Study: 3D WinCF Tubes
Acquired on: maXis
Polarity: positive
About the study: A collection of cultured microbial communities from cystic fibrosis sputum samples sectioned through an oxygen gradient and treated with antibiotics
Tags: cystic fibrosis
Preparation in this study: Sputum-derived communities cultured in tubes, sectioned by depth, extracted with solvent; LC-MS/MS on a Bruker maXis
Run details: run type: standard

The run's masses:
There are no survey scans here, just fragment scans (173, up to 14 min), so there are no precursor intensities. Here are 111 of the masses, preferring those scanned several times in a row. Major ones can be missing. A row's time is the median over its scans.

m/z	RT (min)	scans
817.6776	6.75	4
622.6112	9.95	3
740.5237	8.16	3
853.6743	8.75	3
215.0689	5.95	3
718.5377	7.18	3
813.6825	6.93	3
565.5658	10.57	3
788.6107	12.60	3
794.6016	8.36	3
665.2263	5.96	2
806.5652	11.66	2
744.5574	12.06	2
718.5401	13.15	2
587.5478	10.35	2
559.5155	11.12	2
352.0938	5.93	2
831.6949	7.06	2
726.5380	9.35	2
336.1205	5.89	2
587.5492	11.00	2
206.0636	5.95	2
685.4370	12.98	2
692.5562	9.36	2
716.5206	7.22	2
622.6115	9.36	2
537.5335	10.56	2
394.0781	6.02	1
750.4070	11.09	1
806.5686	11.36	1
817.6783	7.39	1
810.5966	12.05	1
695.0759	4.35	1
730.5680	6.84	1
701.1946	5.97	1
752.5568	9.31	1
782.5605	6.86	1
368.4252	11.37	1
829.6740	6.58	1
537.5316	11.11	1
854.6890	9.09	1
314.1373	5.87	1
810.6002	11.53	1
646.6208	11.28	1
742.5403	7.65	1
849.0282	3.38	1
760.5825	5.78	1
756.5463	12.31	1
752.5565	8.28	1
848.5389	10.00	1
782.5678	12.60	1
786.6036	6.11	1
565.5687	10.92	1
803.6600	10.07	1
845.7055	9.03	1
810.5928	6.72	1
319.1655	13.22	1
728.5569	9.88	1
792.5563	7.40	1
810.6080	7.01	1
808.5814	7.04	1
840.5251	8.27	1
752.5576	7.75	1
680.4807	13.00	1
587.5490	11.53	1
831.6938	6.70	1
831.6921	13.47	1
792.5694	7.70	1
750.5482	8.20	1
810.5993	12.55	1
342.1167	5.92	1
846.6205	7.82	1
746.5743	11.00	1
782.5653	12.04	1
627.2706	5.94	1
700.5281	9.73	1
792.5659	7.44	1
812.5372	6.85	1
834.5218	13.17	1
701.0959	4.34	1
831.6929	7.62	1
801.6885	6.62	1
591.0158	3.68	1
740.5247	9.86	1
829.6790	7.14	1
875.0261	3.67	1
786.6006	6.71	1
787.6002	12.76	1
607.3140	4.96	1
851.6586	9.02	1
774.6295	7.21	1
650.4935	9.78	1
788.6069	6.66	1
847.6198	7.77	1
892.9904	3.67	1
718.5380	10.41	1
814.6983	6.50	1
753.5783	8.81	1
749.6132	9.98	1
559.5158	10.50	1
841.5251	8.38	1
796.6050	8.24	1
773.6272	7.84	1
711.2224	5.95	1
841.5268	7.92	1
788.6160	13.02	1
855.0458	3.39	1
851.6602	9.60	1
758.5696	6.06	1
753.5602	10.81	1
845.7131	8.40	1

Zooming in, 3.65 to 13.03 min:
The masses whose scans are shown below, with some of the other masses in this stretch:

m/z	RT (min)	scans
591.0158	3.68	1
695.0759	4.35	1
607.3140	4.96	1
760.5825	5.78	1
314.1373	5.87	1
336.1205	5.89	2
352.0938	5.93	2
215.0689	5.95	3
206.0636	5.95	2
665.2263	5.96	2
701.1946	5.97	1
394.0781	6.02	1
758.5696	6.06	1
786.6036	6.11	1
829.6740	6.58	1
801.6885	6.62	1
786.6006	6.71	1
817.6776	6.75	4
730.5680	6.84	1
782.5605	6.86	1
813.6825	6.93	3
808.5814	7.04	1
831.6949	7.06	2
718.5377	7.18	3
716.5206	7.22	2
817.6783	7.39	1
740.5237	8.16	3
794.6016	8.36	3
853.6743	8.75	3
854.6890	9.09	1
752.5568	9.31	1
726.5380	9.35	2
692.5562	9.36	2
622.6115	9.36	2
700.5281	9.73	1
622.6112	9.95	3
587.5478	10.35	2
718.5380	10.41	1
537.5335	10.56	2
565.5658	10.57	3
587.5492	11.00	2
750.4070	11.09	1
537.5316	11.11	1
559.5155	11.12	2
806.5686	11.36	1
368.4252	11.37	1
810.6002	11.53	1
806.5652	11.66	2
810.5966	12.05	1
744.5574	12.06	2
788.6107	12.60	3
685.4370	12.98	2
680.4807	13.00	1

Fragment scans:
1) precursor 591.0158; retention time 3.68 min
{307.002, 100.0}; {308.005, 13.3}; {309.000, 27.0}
Composition C20H18Cl2N8NaO4S2+; not identified further.

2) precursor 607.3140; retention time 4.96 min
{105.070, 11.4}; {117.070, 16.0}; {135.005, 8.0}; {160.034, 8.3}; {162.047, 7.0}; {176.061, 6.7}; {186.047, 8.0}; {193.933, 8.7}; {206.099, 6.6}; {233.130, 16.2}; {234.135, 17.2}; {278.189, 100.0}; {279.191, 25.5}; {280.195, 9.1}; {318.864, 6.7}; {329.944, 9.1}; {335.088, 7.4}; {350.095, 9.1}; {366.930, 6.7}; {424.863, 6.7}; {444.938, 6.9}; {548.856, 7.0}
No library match. No confident formula. Fragments with one fitting formula: 117.070 C9H9+, 105.070 C8H9+.

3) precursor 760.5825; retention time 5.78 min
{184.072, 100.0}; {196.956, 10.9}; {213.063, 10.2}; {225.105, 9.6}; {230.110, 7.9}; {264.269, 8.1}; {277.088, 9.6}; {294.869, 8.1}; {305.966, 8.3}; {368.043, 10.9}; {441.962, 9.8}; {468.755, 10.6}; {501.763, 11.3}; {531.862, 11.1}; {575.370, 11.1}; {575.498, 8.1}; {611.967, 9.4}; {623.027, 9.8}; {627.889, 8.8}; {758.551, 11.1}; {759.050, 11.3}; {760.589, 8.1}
Level 3: PC 34:1 | C42H82NO8P | [M+H]+.
Annotated peaks: 760.589 C42H83NO8P+ precursor; 575.498 C37H67O4+; 575.370 C30H56O8P+; 264.269 C18H34N+

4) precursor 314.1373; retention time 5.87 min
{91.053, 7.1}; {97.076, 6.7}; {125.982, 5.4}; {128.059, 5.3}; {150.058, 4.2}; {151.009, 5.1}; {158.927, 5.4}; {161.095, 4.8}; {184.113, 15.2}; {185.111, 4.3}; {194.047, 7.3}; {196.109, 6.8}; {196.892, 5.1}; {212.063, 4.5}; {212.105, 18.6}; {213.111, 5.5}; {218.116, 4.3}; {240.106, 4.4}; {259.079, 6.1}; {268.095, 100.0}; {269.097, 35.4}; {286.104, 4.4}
Likely Coumarin 314, CCOC(=O)c1cc2cc3c4c(c2oc1=O)CCCN4CCC3 (C18H19NO4, [M+H]+). Likely class: Coumarins and derivatives. This scan alone may not settle the call.
Annotated peaks: 268.095 C16H14NO3+ (loss of C2H6O); 218.116 C13H16NO2+ (loss of C5H4O2); 212.105 C14H14NO+; 184.113 C13H14N+; 161.095 C11H13O+; 125.982 C4NO4+; 91.053 C7H7+ benzyl/tropylium
Structure candidates for C18H19NO4 [M+H]+, most likely first: 0.82 Coumarin 314, CCOC(=O)c1cc2cc3c4c(c2oc1=O)CCCN4CCC3; 0.18 other

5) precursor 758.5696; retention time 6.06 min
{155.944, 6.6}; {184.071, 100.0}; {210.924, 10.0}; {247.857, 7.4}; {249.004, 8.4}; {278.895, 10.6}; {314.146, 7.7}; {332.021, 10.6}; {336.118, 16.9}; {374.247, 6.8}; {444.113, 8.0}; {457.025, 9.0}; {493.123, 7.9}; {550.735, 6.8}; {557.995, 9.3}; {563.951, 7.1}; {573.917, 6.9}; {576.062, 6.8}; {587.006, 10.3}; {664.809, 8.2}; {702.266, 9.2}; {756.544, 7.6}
Fragments are those of a phosphatidylcholine. Mass fits PC 34:2, C42H80NO8P, as [M+H]+.
Annotated peaks: 336.118 C13H23NO7P+

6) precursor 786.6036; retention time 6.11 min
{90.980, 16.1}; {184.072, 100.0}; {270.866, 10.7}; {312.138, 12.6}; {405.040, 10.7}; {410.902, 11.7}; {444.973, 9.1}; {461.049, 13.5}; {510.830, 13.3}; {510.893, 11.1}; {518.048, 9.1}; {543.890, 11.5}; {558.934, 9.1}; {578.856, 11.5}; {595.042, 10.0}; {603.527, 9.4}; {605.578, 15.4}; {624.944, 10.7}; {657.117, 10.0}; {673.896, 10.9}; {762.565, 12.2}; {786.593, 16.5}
phosphatidylcholine; PC 36:2; C44H84NO8P; [M+H]+. Sum composition; the individual chains are not resolved.

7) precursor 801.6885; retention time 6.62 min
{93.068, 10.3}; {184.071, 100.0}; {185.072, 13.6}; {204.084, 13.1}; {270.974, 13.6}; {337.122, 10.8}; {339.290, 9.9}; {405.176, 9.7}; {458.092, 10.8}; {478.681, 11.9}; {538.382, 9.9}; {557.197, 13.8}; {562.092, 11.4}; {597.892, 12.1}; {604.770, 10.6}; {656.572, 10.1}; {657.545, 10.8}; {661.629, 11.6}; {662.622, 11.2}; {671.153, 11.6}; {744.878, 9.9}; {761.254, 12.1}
Lipid: SM 41:1;O2 (C46H93N2O6P, [M+H]+). Sum composition; the individual chains are not resolved.
Annotated peaks: 662.622 C39H85NO4P+; 656.572 C39H79NO4P+

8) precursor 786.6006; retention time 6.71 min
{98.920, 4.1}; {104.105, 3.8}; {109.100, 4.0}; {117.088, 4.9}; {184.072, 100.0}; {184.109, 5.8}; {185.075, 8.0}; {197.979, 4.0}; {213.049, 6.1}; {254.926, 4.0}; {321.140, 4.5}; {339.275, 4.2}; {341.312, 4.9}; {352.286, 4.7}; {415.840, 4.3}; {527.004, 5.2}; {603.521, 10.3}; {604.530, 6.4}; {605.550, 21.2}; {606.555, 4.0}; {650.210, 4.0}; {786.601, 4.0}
[M+H]+ of PC 36:2, C44H84NO8P (rule-based lipid annotation). Only the total of carbons and double bonds is known.
Annotated peaks: 786.601 C44H85NO8P+ precursor; 605.550 C39H73O4+; 604.530 C38H70NO4+; 352.286 C21H38NO3+; 184.109 C6H19NO3P+

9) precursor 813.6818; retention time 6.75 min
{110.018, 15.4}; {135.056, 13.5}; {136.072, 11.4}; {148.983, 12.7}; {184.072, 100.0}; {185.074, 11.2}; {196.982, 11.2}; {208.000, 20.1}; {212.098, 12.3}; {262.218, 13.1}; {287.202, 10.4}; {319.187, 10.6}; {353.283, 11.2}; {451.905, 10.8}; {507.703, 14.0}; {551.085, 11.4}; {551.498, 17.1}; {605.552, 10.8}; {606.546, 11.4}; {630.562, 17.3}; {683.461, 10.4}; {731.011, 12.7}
[M+H]+ of SM 42:2;O2, C47H93N2O6P (rule-based lipid annotation).
Annotated peaks: 287.202 C19H27O2+; 262.218 C17H28NO+; 208.000 C5H7NO6P+

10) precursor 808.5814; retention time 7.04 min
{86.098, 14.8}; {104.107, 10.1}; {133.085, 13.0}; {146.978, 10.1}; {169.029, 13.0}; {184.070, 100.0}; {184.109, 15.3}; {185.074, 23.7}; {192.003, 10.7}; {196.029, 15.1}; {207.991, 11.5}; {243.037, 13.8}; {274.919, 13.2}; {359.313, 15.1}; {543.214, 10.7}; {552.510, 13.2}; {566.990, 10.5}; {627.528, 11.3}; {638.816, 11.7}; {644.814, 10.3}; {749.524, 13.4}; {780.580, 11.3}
Ion formula probably C46H83NO8P+.

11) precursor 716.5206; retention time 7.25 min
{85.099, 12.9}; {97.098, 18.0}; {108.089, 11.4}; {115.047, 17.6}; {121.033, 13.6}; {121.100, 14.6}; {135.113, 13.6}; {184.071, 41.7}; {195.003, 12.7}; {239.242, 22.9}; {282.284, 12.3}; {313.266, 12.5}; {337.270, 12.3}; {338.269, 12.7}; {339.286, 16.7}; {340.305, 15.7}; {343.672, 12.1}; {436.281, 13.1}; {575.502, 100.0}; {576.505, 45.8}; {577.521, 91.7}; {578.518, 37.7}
Composition C39H75NO8P+; not identified further. Likely class: Glycerophospholipids.
Annotated peaks: 577.521 C37H69O4+; 575.502 C37H67O4+; 436.281 C21H43NO6P+; 339.286 C21H39O3+; 338.269 C20H36NO3+; 195.003 C5H8O6P+; 121.100 C9H13+

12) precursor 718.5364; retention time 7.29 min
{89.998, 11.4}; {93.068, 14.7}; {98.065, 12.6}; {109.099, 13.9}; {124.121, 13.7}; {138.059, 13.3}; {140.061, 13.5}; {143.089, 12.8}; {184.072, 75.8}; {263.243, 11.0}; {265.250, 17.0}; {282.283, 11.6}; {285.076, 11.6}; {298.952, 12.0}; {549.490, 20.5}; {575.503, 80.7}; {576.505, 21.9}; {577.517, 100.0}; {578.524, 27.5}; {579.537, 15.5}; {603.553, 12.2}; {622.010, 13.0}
Composition C39H77NO8P+; not identified further.
Annotated peaks: 579.537 C37H71O4+; 578.524 C33H73NO4P+; 577.517 C37H69O4+; 575.503 C37H67O4+; 265.250 C18H33O+

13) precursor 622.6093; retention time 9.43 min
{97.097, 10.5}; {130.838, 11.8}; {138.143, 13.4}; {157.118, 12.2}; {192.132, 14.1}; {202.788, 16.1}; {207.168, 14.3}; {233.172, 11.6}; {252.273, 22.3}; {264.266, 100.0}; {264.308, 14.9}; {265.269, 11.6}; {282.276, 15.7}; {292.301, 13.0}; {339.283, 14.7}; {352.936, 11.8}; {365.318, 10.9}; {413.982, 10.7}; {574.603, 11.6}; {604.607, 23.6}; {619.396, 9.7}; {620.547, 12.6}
ceramide; Cer 18:1;O2/22:0; C40H79NO3; [M+H]+.
Annotated peaks: 292.301 C20H38N+; 282.276 C18H36NO+; 264.266 C18H34N+

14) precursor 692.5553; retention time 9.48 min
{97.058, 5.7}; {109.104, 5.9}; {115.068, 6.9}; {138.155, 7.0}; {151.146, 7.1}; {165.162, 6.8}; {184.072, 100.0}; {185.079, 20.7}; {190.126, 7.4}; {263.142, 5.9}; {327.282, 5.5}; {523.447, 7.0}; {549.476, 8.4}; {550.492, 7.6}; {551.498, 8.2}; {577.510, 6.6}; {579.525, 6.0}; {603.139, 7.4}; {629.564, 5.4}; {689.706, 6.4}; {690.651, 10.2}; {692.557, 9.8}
ether phosphatidylcholine; PC O-30:0; C38H78NO7P; [M+H]+. Sum composition; the individual chains are not resolved.
Annotated peaks: 692.557 C38H79NO7P+ precursor; 551.498 C35H67O4+; 550.492 C31H69NO4P+; 523.447 C29H64O5P+; 165.162 C12H21+

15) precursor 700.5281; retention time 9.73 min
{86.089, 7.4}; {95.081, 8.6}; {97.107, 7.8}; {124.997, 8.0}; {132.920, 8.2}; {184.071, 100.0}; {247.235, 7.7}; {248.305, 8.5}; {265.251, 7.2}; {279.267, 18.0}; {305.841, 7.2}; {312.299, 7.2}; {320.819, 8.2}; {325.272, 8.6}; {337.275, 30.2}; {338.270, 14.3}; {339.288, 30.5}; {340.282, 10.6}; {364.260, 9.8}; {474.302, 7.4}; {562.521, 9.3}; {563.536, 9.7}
Ion formula probably C39H75NO7P+. Likely class: Glycerophospholipids.
Annotated peaks: 563.536 C37H71O3+; 562.521 C36H68NO3+; 340.282 C20H38NO3+; 339.288 C21H39O3+; 338.270 C20H36NO3+; 325.272 C20H37O3+; 279.267 C19H35O+; 265.251 C18H33O+

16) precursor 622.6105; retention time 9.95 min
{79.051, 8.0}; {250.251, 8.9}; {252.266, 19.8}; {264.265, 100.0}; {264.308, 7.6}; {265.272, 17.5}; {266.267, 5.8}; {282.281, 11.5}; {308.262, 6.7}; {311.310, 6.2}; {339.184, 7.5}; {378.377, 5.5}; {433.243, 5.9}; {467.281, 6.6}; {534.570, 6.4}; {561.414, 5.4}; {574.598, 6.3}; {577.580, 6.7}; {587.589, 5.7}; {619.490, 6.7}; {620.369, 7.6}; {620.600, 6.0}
Level 3: Cer 18:1;O2/22:0 | C40H79NO3 | [M+H]+.
Annotated peaks: 282.281 C18H36NO+; 252.266 C17H34N+; 250.251 C17H32N+

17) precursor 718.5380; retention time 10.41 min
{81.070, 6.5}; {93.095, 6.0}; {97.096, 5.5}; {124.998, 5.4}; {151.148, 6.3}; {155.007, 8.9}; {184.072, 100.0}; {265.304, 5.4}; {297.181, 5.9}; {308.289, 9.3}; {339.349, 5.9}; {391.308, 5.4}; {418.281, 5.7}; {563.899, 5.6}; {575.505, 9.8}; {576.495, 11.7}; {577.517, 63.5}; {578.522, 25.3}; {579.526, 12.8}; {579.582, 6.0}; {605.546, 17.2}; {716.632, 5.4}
Composition C39H77NO8P+; not identified further.
Annotated peaks: 577.517 C37H69O4+; 576.495 C36H66NO4+; 575.505 C37H67O4+; 151.148 C11H19+; 81.070 C6H9+

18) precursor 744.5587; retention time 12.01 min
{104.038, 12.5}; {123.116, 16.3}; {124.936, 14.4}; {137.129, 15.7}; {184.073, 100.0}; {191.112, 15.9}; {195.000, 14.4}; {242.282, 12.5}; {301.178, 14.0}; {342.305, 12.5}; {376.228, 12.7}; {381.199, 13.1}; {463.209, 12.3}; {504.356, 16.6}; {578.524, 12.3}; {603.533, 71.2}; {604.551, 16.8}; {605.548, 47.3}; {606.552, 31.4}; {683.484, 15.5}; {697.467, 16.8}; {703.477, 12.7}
Ion formula probably C41H79NO8P+. This scan alone may not settle the call.
Annotated peaks: 605.548 C39H73O4+; 603.533 C39H71O4+; 376.228 C25H30NO2+; 242.282 C16H36N+; 123.116 C9H15+

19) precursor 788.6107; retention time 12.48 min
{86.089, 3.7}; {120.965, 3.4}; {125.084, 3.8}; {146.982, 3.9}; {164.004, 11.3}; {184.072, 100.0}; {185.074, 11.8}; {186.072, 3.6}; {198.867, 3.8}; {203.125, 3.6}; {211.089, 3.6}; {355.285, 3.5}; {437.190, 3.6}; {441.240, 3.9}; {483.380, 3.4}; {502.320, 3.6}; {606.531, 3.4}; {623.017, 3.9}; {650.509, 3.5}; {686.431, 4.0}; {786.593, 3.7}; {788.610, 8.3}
Likely the lipid PC 36:1 (C44H86NO8P, [M+H]+).

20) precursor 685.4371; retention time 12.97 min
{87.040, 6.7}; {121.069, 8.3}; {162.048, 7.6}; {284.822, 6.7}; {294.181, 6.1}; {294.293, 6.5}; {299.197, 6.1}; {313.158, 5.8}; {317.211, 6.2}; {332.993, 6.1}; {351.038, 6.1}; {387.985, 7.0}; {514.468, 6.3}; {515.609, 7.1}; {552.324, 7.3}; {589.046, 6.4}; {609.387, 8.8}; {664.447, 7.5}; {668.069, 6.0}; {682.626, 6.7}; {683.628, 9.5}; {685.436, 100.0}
Composition C42H63NaO4P+; not identified further. Another ion of the same compound would help confirm this.

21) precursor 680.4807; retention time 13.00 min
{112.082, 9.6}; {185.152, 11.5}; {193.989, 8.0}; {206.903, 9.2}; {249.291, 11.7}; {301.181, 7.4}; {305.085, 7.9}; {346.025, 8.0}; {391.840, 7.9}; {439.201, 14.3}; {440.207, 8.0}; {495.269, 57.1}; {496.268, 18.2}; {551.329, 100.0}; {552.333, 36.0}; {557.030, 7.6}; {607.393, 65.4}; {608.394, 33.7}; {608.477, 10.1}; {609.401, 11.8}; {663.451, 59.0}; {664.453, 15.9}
Likely Tris(2,4-di-tert-butylphenyl)phosphate, CC(C)(C)c1ccc(OP(=O)(Oc2ccc(C(C)(C)C)cc2C(C)(C)C)Oc2ccc(C(C)(C)C)cc2C(C)(C)C)c(C(C)(C)C)c1 (C42H63O4P, [M+NH4]+). Likely class: Organic phosphoric acids and derivatives.
Annotated peaks: 663.451 C42H64O4P+ (loss of NH3); 609.401 C38H58O4P+ (loss of C4H9N); 607.393 C38H56O4P+ (loss of C4H11N); 551.329 C34H48O4P+; 439.201 C26H32O4P+
Structure candidates for C42H63O4P [M+NH4]+, most likely first: 0.79 Tris(2,4-di-tert-butylphenyl)phosphate, CC(C)(C)c1ccc(OP(=O)(Oc2ccc(C(C)(C)C)cc2C(C)(C)C)Oc2ccc(C(C)(C)C)cc2C(C)(C)C)c(C(C)(C)C)c1; 0.21 other

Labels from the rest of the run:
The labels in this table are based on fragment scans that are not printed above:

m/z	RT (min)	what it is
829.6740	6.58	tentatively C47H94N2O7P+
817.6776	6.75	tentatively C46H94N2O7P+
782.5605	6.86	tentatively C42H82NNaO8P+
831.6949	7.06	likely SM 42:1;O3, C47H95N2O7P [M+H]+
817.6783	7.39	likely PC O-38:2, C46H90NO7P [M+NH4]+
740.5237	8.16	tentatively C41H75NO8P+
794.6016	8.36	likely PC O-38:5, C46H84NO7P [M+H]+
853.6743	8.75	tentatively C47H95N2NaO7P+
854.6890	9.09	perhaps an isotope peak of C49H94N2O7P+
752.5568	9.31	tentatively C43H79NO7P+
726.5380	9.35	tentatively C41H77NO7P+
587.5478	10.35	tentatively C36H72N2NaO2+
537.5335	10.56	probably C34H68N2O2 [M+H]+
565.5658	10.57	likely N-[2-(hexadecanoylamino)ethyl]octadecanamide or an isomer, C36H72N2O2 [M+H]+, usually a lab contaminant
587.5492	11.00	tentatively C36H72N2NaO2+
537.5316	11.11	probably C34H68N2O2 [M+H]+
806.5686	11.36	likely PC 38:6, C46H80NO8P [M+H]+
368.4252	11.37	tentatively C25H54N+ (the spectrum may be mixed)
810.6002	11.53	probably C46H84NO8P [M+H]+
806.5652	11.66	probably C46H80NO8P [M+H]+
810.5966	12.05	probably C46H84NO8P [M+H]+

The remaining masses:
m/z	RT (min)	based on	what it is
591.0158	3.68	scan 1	probably C20H18Cl2N8NaO4S2+
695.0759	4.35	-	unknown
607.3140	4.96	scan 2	unknown
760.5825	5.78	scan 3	PC 34:1, C42H82NO8P [M+H]+
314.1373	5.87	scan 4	likely Coumarin 314, C18H19NO4 [M+H]+, usually a lab contaminant
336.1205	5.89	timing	probably [M+Na]+ of the molecule that gives 314.1373 (likely Coumarin 314), usually a lab contaminant
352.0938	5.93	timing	probably [M+K]+ of the molecule that gives 314.1373 (likely Coumarin 314), usually a lab contaminant
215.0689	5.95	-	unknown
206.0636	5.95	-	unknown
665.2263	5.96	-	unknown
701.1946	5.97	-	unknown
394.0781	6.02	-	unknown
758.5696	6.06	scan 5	PC 34:2, C42H80NO8P [M+H]+
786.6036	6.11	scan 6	PC 36:2, C44H84NO8P [M+H]+
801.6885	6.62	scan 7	SM 41:1;O2, C46H93N2O6P [M+H]+
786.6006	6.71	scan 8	PC 36:2, C44H84NO8P [M+H]+
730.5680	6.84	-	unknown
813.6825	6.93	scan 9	SM 42:2;O2, C47H93N2O6P [M+H]+
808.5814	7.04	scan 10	tentatively C46H83NO8P+
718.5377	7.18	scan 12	C39H77NO8P+
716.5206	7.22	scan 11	C39H75NO8P+
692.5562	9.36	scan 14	PC O-30:0, C38H78NO7P [M+H]+
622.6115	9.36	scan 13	Cer 18:1;O2/22:0, C40H79NO3 [M+H]+
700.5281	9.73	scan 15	tentatively C39H75NO7P+
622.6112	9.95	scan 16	Cer 18:1;O2/22:0, C40H79NO3 [M+H]+
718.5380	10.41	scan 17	C39H77NO8P+
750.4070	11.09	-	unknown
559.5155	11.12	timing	probably [M+Na]+ of the molecule that gives 537.5316 (C34H68N2O2)
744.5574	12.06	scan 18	tentatively C41H79NO8P+
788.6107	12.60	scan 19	likely PC 36:1, C44H86NO8P [M+H]+
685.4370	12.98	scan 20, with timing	probably [M+Na]+ of the molecule that gives 680.4807 (likely Tris(2,4-di-tert-butylphenyl)phosphate), usually a lab contaminant
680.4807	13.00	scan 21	likely Tris(2,4-di-tert-butylphenyl)phosphate, C42H63O4P [M+NH4]+, usually a lab contaminant

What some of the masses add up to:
- At 5.87 min, 3 masses probably come from one molecule, likely Coumarin 314 (C18H19NO4), usually a lab contaminant: 314.1373 [M+H]+, 336.1205 [M+Na]+ and 352.0938 [M+K]+.
- At 11.11 min, 2 masses probably come from one molecule, C34H68N2O2: 537.5316 [M+H]+ and 559.5155 [M+Na]+.
- At 13.00 min, 2 masses probably come from one molecule, likely Tris(2,4-di-tert-butylphenyl)phosphate (C42H63O4P), usually a lab contaminant: 680.4807 [M+NH4]+ and 685.4370 [M+Na]+.